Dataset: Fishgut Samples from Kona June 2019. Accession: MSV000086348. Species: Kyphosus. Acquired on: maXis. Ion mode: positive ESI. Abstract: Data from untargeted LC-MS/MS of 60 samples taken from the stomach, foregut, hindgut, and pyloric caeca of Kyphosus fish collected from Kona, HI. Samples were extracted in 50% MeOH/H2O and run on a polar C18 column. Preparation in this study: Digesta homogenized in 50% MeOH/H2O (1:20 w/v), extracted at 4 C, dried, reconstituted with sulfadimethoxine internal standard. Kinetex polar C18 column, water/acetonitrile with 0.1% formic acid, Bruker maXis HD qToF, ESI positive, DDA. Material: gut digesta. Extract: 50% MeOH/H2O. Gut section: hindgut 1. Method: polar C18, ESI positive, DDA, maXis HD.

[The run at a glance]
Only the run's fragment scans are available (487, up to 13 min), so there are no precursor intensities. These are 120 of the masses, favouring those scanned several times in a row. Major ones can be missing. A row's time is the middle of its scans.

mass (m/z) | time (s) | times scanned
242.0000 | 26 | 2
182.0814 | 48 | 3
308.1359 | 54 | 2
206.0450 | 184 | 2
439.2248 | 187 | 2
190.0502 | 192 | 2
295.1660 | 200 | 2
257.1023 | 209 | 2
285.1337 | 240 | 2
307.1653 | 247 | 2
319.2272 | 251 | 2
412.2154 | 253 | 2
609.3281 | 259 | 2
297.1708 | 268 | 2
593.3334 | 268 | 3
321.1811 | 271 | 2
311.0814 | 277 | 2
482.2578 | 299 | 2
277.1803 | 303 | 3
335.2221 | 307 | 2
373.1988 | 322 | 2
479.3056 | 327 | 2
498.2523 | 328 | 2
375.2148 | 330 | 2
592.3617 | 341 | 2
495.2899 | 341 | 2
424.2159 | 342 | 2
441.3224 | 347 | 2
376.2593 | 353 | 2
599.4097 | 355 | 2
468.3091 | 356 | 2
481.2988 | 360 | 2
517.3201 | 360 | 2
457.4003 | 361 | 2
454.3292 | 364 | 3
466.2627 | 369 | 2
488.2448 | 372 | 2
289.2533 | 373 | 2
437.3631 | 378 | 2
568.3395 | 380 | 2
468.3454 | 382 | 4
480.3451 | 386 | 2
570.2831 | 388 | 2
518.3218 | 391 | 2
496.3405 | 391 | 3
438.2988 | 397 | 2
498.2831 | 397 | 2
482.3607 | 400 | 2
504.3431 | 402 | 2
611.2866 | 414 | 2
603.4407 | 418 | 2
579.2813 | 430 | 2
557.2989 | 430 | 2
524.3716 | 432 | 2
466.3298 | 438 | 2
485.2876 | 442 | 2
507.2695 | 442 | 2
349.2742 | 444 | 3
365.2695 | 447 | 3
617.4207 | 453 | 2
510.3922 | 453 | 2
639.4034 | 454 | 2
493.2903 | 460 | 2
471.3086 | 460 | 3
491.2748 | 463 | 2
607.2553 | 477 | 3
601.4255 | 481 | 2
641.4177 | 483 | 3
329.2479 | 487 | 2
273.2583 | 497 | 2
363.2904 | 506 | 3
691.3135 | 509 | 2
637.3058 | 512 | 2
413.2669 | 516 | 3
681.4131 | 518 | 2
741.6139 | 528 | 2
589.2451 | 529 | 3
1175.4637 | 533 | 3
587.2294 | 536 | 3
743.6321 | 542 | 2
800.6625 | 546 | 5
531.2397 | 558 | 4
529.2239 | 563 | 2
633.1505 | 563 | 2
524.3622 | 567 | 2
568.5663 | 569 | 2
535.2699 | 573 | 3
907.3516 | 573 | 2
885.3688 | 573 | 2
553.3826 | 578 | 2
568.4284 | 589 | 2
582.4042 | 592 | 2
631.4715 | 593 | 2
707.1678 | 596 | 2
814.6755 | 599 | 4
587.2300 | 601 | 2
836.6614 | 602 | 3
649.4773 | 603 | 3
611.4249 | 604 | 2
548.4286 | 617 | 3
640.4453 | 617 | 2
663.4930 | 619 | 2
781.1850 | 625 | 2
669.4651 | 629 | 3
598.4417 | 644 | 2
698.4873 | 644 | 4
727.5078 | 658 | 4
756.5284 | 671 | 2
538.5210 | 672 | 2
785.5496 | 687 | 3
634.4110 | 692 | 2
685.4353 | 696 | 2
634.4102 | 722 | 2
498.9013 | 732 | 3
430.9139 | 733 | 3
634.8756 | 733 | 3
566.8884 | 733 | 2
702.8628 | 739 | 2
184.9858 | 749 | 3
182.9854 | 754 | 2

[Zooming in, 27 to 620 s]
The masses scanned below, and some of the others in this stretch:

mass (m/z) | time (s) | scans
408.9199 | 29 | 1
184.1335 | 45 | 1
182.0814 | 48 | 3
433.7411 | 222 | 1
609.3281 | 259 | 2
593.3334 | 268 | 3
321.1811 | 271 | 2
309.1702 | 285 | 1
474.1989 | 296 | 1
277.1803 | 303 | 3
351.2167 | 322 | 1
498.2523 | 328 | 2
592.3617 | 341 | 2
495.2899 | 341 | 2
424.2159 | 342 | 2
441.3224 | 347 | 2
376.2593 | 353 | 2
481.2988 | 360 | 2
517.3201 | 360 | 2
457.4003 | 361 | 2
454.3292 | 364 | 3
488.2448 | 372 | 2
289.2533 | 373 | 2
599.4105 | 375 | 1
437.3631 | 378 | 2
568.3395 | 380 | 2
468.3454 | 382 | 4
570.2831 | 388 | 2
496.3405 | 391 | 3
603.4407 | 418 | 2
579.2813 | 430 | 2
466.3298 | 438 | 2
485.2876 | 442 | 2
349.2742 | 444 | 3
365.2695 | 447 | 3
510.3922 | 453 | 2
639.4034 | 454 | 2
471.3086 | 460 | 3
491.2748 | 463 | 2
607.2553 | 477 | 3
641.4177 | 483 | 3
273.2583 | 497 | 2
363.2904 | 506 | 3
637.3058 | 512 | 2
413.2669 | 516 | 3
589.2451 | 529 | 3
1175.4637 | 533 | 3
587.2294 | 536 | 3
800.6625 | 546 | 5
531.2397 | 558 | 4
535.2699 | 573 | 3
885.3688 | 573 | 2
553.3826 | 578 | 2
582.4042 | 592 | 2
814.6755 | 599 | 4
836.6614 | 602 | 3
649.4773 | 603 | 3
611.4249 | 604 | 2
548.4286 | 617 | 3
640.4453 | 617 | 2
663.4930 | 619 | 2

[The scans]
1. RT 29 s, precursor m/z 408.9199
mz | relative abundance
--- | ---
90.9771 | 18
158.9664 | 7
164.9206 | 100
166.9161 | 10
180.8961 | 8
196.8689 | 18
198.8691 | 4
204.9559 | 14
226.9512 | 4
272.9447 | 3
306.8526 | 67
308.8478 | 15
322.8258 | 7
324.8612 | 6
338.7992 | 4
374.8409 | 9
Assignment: Likely inorganic or metal-containing ion.

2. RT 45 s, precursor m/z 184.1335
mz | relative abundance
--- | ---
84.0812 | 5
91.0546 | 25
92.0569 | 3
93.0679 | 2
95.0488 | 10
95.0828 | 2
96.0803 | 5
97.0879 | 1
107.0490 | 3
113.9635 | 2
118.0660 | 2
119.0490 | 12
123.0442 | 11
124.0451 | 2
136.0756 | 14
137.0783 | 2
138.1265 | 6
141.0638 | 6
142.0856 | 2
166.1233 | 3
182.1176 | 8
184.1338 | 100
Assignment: C10H18NO2+; most likely C10H17NO2 as [M+H]+. No structure assigned.
Peaks: 184.1338: C10H18NO2+ precursor | 166.1233: C10H16NO+ (loss of H2O) | 142.0856: C7H12NO2+ (loss of C3H6) | 136.0756: C8H10NO+ | 118.0660: C8H8N+ | 107.0490: C7H7O+ | 96.0803: C6H10N+ (loss of C4H8O2) | 95.0488: C6H7O+ (loss of C4H11NO) | 91.0546: C7H7+ | 84.0812: C5H10N+

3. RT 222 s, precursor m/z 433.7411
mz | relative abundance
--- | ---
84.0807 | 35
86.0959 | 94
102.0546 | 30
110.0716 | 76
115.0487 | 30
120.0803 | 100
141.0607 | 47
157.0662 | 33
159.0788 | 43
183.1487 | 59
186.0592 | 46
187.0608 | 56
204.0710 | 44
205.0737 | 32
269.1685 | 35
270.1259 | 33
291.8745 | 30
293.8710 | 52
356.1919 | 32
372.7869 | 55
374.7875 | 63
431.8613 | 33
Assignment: Fragments with one fitting formula: 110.0716 C5H8N3+, 102.0546 C4H8NO2+, 84.0807 C5H10N+. No formula scored well. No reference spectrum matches.

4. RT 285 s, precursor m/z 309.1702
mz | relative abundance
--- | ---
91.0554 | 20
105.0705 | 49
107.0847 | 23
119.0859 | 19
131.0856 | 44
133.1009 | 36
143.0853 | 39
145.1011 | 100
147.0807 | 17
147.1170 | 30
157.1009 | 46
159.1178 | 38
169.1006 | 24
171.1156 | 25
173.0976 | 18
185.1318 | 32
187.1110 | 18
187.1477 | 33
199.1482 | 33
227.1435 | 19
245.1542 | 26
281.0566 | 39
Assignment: C17H25O5+; most likely C17H24O5 as [M+H]+. No structure assigned.
Candidates for C17H24O5 [M+H]+, with the chance of each: CC12C(=O)OC3CC4C(O)CCCC4C4(CCC1(O)OC4)C32, p=0.08 | C=CCC1C(=O)OC2OC3(C)CCC4C(C)CCC1C24OO3, p=0.06 | not listed, p=0.86
Peaks: 245.1542: C16H21O2+ (loss of CH2O2 + H2O) | 227.1435: C16H19O+ | 199.1482: C15H19+ | 187.1477: C14H19+ | 187.1110: C13H15O+ | 185.1318: C14H17+ | 169.1006: C13H13+ | 159.1178: C12H15+ | 157.1009: C12H13+ | 147.1170: C11H15+ | 147.0807: C10H11O+ | 145.1011: C11H13+ | 143.0853: C11H11+ | 133.1009: C10H13+ | 131.0856: C10H11+ | 119.0859: C9H11+ | 107.0847: C8H11+ | 105.0705: C8H9+

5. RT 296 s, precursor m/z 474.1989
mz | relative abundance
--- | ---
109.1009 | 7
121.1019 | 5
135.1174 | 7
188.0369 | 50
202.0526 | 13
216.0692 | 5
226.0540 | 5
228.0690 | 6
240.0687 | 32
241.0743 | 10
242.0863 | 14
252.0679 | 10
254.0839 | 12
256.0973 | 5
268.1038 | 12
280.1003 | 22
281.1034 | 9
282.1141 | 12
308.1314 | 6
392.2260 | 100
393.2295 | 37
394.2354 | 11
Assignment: Fragments with one fitting formula: 135.1174 C10H15+, 109.1009 C8H13+. No formula scored well. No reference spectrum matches.

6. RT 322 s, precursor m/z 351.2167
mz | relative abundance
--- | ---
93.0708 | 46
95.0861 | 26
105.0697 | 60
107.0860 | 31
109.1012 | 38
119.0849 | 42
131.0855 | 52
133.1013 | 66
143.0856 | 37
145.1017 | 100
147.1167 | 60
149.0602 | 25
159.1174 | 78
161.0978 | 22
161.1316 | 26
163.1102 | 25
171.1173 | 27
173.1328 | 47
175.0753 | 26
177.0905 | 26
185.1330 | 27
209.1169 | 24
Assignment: C20H31O5+; most likely C20H30O5 as [M+H]+. No structure assigned.
Candidates for C20H30O5 [M+H]+, with the chance of each: CC(CCC1(C)C(C)CCC23COC(=O)C2=CC(O)CC31)CC(=O)O, p=0.06 | CC1C2=CC(=O)OC2(O)CC2C1C(O)CC1C(C)(CO)CCCC21C, p=0.05 | CC(CCC1(C)C(C)CCC2(C(=O)O)C(C=O)=CCCC21)CC(=O)O, p=0.03 | not listed, p=0.86
Peaks: 209.1169: C12H17O3+ | 185.1330: C14H17+ | 177.0905: C11H13O2+ | 175.0753: C11H11O2+ | 173.1328: C13H17+ | 171.1173: C13H15+ | 159.1174: C12H15+ | 149.0602: C9H9O2+ | 147.1167: C11H15+ | 145.1017: C11H13+ | 143.0856: C11H11+ | 133.1013: C10H13+ | 131.0855: C10H11+ | 119.0849: C9H11+ | 109.1012: C8H13+ | 107.0860: C8H11+ | 105.0697: C8H9+ | 95.0861: C7H11+ | 93.0708: C7H9+

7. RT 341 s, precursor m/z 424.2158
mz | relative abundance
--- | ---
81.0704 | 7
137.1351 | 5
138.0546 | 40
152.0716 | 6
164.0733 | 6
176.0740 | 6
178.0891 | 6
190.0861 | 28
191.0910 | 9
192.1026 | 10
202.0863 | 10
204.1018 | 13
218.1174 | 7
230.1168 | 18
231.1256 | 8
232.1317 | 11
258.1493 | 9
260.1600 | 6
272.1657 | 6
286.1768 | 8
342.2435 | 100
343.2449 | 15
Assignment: Fragments with one fitting formula: 138.0546 C7H8NO2+, 81.0704 C6H9+. Formula candidates: C22H34NO5S+ 0.47. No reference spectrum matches.

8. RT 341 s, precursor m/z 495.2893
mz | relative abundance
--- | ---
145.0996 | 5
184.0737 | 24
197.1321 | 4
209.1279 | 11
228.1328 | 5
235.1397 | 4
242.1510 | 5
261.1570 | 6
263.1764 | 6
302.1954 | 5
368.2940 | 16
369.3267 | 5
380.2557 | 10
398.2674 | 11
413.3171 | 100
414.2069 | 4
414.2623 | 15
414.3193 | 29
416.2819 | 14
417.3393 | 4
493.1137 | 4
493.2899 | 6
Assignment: Formula candidates: C26H43N2O5S+ 0.11. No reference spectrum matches.

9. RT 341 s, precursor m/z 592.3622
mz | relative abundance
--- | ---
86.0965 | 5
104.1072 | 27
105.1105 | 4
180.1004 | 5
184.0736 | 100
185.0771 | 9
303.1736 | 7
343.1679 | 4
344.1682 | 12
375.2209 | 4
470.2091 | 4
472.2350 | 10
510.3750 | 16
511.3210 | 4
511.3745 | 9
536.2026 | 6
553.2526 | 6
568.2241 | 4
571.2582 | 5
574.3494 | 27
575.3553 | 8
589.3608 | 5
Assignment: Ion formula probably C29H55NO9P+.
Peaks: 574.3494: C29H53NO8P+ (loss of H2O) | 343.1679: C17H28O5P+ | 184.0736: C5H15NO4P+ | 104.1072: C5H14NO+ | 86.0965: C5H12N+

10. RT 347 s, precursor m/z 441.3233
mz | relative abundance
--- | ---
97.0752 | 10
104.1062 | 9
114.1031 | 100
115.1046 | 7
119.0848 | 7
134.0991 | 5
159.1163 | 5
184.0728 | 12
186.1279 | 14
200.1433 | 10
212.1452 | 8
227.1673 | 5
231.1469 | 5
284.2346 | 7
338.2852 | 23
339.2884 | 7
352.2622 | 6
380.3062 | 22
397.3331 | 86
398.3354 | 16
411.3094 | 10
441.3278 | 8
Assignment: Neutral losses: CO2 to 397.3331. Fragments with one fitting formula: 114.1031 C5H12N3+. Formula candidates: C26H41N4O2+ 0.17. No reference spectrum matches.

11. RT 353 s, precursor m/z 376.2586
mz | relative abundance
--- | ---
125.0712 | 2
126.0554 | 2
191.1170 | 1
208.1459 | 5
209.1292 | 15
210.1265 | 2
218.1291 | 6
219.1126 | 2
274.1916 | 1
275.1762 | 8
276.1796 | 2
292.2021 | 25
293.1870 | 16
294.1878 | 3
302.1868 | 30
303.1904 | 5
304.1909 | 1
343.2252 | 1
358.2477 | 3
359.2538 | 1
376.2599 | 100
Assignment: Likely CC(C)(C)C(=O)Nc1cc(NC(=O)C(C)(C)C)cc(NC(=O)C(C)(C)C)c1 (C21H33N3O3, [M+H]+). Likely class: Benzene and substituted derivatives.
Candidates for C21H33N3O3 [M+H]+, with the chance of each: CC(C)(C)C(=O)Nc1cc(NC(=O)C(C)(C)C)cc(NC(=O)C(C)(C)C)c1, p=0.71 | not listed, p=0.29
Peaks: 376.2599: C21H34N3O3+ precursor | 302.1868: C17H24N3O2+ (loss of C4H10O) | 293.1870: C16H25N2O3+ (loss of C5H9N) | 292.2021: C16H26N3O2+ from *Nc1cc(NC(=O)C(C)(C)C)cc(NC(=O)C(C)(C)C)c1 | 275.1762: C16H23N2O2+ from *c1cc(NC(=O)C(C)(C)C)cc(NC(=O)C(C)(C)C)c1 | 219.1126: C12H15N2O2+ | 218.1291: C12H16N3O+ | 209.1292: C11H17N2O2+ | 208.1459: C13H20O2+• | 126.0554: C6H8NO2+ | 125.0712: C6H9N2O+

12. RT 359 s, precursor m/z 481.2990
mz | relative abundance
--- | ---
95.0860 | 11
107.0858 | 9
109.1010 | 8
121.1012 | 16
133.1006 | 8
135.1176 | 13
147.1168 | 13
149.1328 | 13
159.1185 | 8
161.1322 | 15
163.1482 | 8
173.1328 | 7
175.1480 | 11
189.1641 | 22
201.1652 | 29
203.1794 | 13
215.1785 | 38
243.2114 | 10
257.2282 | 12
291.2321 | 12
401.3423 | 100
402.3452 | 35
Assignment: C27H45O5S+; most likely C27H48O7S as [M+H-2H2O]+. No structure assigned. Likely class: Steroids and steroid derivatives.
Peaks: 401.3423: C27H45O2+ (loss of SO3) | 291.2321: C19H31O2+ | 243.2114: C18H27+ | 203.1794: C15H23+ | 189.1641: C14H21+ | 175.1480: C13H19+ | 173.1328: C13H17+ | 163.1482: C12H19+ | 161.1322: C12H17+ | 149.1328: C11H17+ | 147.1168: C11H15+ | 135.1176: C10H15+ | 133.1006: C10H13+ | 121.1012: C9H13+ | 109.1010: C8H13+ | 107.0858: C8H11+ | 95.0860: C7H11+

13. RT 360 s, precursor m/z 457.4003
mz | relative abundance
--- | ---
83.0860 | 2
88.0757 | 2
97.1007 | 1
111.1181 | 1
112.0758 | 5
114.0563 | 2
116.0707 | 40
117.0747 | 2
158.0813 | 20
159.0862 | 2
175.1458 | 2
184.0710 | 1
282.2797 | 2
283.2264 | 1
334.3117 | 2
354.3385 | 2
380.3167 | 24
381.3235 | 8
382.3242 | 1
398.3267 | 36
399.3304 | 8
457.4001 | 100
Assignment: Neutral losses: C3H9N to 398.3267. Formula candidates: C26H53N2O4+ 0.82. If right, neutral C26H52N2O4, [M+H]+. Assuming C26H53N2O4+: fragment formulas: 398.3267 C23H44NO4+, 380.3167 C23H42NO3+, 282.2797 C18H36NO+, 158.0813 C7H12NO3+, 116.0707 C5H10NO2+, 112.0758 C6H10NO+, 88.0757 C4H10NO+, 83.0860 C6H11+. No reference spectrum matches.

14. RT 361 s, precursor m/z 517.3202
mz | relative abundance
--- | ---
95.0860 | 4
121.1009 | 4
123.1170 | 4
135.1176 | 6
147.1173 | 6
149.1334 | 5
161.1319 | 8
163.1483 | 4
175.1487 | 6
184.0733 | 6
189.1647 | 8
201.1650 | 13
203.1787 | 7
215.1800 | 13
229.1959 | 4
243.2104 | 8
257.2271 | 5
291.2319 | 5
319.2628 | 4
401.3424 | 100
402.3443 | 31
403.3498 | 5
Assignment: Elutes with scan 12, and the two masses fit one molecule, C27H48O7S, as [M+H-2H2O]+ there and [M+H]+ here. The ion is then C27H49O7S+.

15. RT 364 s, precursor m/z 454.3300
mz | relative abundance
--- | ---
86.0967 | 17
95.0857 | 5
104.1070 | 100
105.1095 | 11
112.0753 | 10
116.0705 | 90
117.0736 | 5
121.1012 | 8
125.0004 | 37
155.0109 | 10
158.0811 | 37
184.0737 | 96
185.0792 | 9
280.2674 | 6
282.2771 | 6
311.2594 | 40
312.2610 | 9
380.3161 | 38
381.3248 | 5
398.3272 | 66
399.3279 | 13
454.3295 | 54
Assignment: Probably LPC O-14:0, C22H48NO6P, as [M+H]+.
Peaks: 454.3295: C22H49NO6P+ precursor | 311.2594: C19H35O3+ | 184.0737: C5H15NO4P+ | 158.0811: C7H12NO3+ | 155.0109: C3H8O5P+ | 125.0004: C2H6O4P+ | 121.1012: C9H13+ | 116.0705: C5H10NO2+ | 112.0753: C6H10NO+ | 104.1070: C5H14NO+ | 95.0857: C7H11+ | 86.0967: C5H12N+

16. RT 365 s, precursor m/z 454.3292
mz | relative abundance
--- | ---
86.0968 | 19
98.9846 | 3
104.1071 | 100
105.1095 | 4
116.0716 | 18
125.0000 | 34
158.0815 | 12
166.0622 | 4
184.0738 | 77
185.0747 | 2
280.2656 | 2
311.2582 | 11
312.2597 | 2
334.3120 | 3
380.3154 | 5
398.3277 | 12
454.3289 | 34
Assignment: Probably LPC O-14:0, C22H48NO6P, as [M+H]+.
Peaks: 454.3289: C22H49NO6P+ precursor | 311.2582: C19H35O3+ | 184.0738: C5H15NO4P+ | 158.0815: C7H12NO3+ | 125.0000: C2H6O4P+ | 116.0716: C5H10NO2+ | 104.1071: C5H14NO+ | 86.0968: C5H12N+

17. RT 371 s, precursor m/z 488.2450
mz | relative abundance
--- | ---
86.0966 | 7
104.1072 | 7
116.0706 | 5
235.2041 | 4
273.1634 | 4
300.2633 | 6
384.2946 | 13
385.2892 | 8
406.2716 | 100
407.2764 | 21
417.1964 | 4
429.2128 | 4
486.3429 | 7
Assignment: Fragments with one fitting formula: 104.1072 C5H14NO+, 86.0966 C5H12N+. No formula scored well. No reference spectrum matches.

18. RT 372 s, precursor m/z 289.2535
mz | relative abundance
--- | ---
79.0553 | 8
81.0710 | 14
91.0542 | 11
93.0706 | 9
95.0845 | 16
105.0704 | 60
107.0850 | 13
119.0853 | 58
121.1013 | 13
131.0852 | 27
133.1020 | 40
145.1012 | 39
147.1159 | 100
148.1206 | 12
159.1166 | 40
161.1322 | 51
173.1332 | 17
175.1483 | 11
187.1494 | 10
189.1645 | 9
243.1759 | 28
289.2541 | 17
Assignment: The ion is C20H33O+. Likely class: Prenol lipids.
Candidates for C20H32O [M+H]+, with the chance of each: Ethylestrenol, CCC1(O)CCC2C3CCC4=CCCCC4C3CCC21C, p=0.11 | not listed, p=0.89
Peaks: 289.2541: C20H33O+ precursor | 189.1645: C14H21+ | 175.1483: C13H19+ | 173.1332: C13H17+ | 161.1322: C12H17+ | 159.1166: C12H15+ | 145.1012: C11H13+ | 133.1020: C10H13+ | 131.0852: C10H11+ | 121.1013: C9H13+ | 119.0853: C9H11+ | 107.0850: C8H11+ | 105.0704: C8H9+ | 93.0706: C7H9+ | 91.0542: C7H7+

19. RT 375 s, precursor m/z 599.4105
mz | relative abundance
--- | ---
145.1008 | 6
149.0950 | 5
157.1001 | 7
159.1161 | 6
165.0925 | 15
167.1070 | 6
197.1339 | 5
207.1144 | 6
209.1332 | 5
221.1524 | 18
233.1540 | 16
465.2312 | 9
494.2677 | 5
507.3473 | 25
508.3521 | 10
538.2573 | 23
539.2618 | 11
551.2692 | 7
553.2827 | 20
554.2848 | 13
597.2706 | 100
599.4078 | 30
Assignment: Ion formula probably C40H55O4+. A better scan would help confirm this. Some main peaks are unassigned, so the spectrum may be mixed.

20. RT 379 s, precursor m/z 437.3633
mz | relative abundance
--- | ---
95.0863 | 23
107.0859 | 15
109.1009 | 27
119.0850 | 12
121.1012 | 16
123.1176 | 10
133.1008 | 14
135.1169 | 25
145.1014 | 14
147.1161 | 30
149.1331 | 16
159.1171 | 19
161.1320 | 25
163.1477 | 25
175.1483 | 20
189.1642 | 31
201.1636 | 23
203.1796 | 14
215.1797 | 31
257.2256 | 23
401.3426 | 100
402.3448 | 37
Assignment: Tentatively CC(CCCC(CO)CO)C1CCC2C3C(O)CC4CC(O)CCC4(C)C3CCC12C or a related isomer (C27H48O4, [M+H]+). Likely class: Steroids and steroid derivatives.
Candidates for C27H48O4 [M+H]+, with the chance of each: CC(CCCC(CO)CO)C1CCC2C3C(O)CC4CC(O)CCC4(C)C3CCC12C, p=0.26 | not listed, p=0.74
Peaks: 401.3426: C27H45O2+ (loss of 2 H2O) | 215.1797: C16H23+ | 203.1796: C15H23+ | 201.1636: C15H21+ | 189.1642: C14H21+ | 175.1483: C13H19+ | 163.1477: C12H19+ | 161.1320: C12H17+ | 159.1171: C12H15+ | 149.1331: C11H17+ | 147.1161: C11H15+ | 145.1014: C11H13+ | 135.1169: C10H15+ | 133.1008: C10H13+ | 123.1176: C9H15+ | 121.1012: C9H13+ | 119.0850: C9H11+ | 109.1009: C8H13+ | 107.0859: C8H11+ | 95.0863: C7H11+

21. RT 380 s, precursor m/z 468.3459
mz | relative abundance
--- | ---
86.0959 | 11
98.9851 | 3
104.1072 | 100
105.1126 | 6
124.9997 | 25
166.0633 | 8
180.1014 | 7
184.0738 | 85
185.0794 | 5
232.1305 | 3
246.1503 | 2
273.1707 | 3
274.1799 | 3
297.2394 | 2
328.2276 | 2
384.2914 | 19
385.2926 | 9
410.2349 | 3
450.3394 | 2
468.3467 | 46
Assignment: Probably LPC O-15:0, C23H50NO6P, as [M+H]+.
Peaks: 468.3467: C23H51NO6P+ precursor | 184.0738: C5H15NO4P+ | 180.1014: C10H14NO2+ | 166.0633: C5H13NO3P+ | 124.9997: C2H6O4P+ | 104.1072: C5H14NO+ | 86.0959: C5H12N+

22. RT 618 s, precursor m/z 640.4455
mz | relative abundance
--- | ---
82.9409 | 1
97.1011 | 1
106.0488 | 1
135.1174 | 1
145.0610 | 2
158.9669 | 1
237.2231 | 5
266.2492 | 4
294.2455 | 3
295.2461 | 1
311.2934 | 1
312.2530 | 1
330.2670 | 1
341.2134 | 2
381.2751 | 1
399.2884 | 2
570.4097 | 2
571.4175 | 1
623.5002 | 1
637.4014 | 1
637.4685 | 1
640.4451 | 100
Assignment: Fragments with one fitting formula: 145.0610 C5H9N2O3+, 135.1174 C10H15+, 97.1011 C7H13+. No formula scored well. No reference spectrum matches.

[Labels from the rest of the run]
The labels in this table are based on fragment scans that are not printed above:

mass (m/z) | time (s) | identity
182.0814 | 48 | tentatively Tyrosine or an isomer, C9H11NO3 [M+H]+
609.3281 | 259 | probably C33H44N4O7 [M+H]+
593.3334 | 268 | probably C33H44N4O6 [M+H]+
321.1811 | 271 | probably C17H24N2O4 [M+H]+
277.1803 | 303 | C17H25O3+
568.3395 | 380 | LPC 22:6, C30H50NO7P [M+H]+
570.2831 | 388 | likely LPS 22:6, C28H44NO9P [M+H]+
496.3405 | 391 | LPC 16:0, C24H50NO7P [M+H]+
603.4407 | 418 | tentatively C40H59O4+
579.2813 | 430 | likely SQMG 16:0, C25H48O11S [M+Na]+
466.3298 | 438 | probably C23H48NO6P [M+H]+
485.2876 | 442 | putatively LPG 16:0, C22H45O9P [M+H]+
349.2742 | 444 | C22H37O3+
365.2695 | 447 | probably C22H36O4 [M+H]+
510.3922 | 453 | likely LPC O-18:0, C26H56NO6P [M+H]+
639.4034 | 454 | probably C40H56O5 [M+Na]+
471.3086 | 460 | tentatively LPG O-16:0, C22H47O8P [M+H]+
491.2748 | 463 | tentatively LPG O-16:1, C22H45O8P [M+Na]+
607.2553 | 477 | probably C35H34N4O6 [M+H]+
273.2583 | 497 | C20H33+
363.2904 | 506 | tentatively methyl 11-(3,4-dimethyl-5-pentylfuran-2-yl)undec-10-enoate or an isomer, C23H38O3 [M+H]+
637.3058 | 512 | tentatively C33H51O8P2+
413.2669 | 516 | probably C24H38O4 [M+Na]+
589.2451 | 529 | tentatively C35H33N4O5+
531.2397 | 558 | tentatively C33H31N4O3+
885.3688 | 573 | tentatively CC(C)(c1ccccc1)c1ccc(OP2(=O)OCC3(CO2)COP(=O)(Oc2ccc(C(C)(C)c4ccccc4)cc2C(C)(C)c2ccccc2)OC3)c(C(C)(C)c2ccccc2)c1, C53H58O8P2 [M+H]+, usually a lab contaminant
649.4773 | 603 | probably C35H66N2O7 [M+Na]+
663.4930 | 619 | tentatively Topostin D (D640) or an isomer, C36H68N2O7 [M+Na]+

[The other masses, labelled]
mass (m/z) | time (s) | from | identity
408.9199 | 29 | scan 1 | probably an inorganic or metal-containing ion
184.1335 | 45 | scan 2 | probably C10H17NO2 [M+H]+
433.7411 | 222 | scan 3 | unknown
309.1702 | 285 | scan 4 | probably C17H24O5 [M+H]+
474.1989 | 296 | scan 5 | unknown
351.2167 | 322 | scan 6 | probably C20H30O5 [M+H]+
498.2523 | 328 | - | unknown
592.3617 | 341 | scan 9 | tentatively C29H55NO9P+
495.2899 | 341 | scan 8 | unknown
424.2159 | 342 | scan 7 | unknown
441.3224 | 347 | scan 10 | unknown
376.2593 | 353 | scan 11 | likely CC(C)(C)C(=O)Nc1cc(NC(=O)C(C)(C)C)cc(NC(=O)C(C)(C)C)c1, C21H33N3O3 [M+H]+, usually a lab contaminant
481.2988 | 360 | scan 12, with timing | probably [M+H-2H2O]+ of the molecule that gives 517.3201 (C27H48O7S)
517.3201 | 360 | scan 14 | probably C27H48O7S [M+H]+
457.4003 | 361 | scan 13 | unknown
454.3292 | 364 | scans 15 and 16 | likely LPC O-14:0, C22H48NO6P [M+H]+
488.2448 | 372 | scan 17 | unknown
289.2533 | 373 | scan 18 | C20H33O+
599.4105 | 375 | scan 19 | tentatively C40H55O4+ (the spectrum may be mixed)
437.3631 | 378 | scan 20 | tentatively CC(CCCC(CO)CO)C1CCC2C3C(O)CC4CC(O)CCC4(C)C3CCC12C or an isomer, C27H48O4 [M+H]+
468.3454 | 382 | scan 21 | likely LPC O-15:0, C23H50NO6P [M+H]+
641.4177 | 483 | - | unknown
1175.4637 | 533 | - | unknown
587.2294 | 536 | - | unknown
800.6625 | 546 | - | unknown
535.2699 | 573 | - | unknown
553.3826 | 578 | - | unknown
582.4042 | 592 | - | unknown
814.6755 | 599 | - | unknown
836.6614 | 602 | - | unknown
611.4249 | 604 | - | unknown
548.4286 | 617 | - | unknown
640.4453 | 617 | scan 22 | unknown

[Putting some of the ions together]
- At 360 s, 2 masses probably come from one molecule, C27H48O7S: 517.3201 [M+H]+ and 481.2988 [M+H-2H2O]+.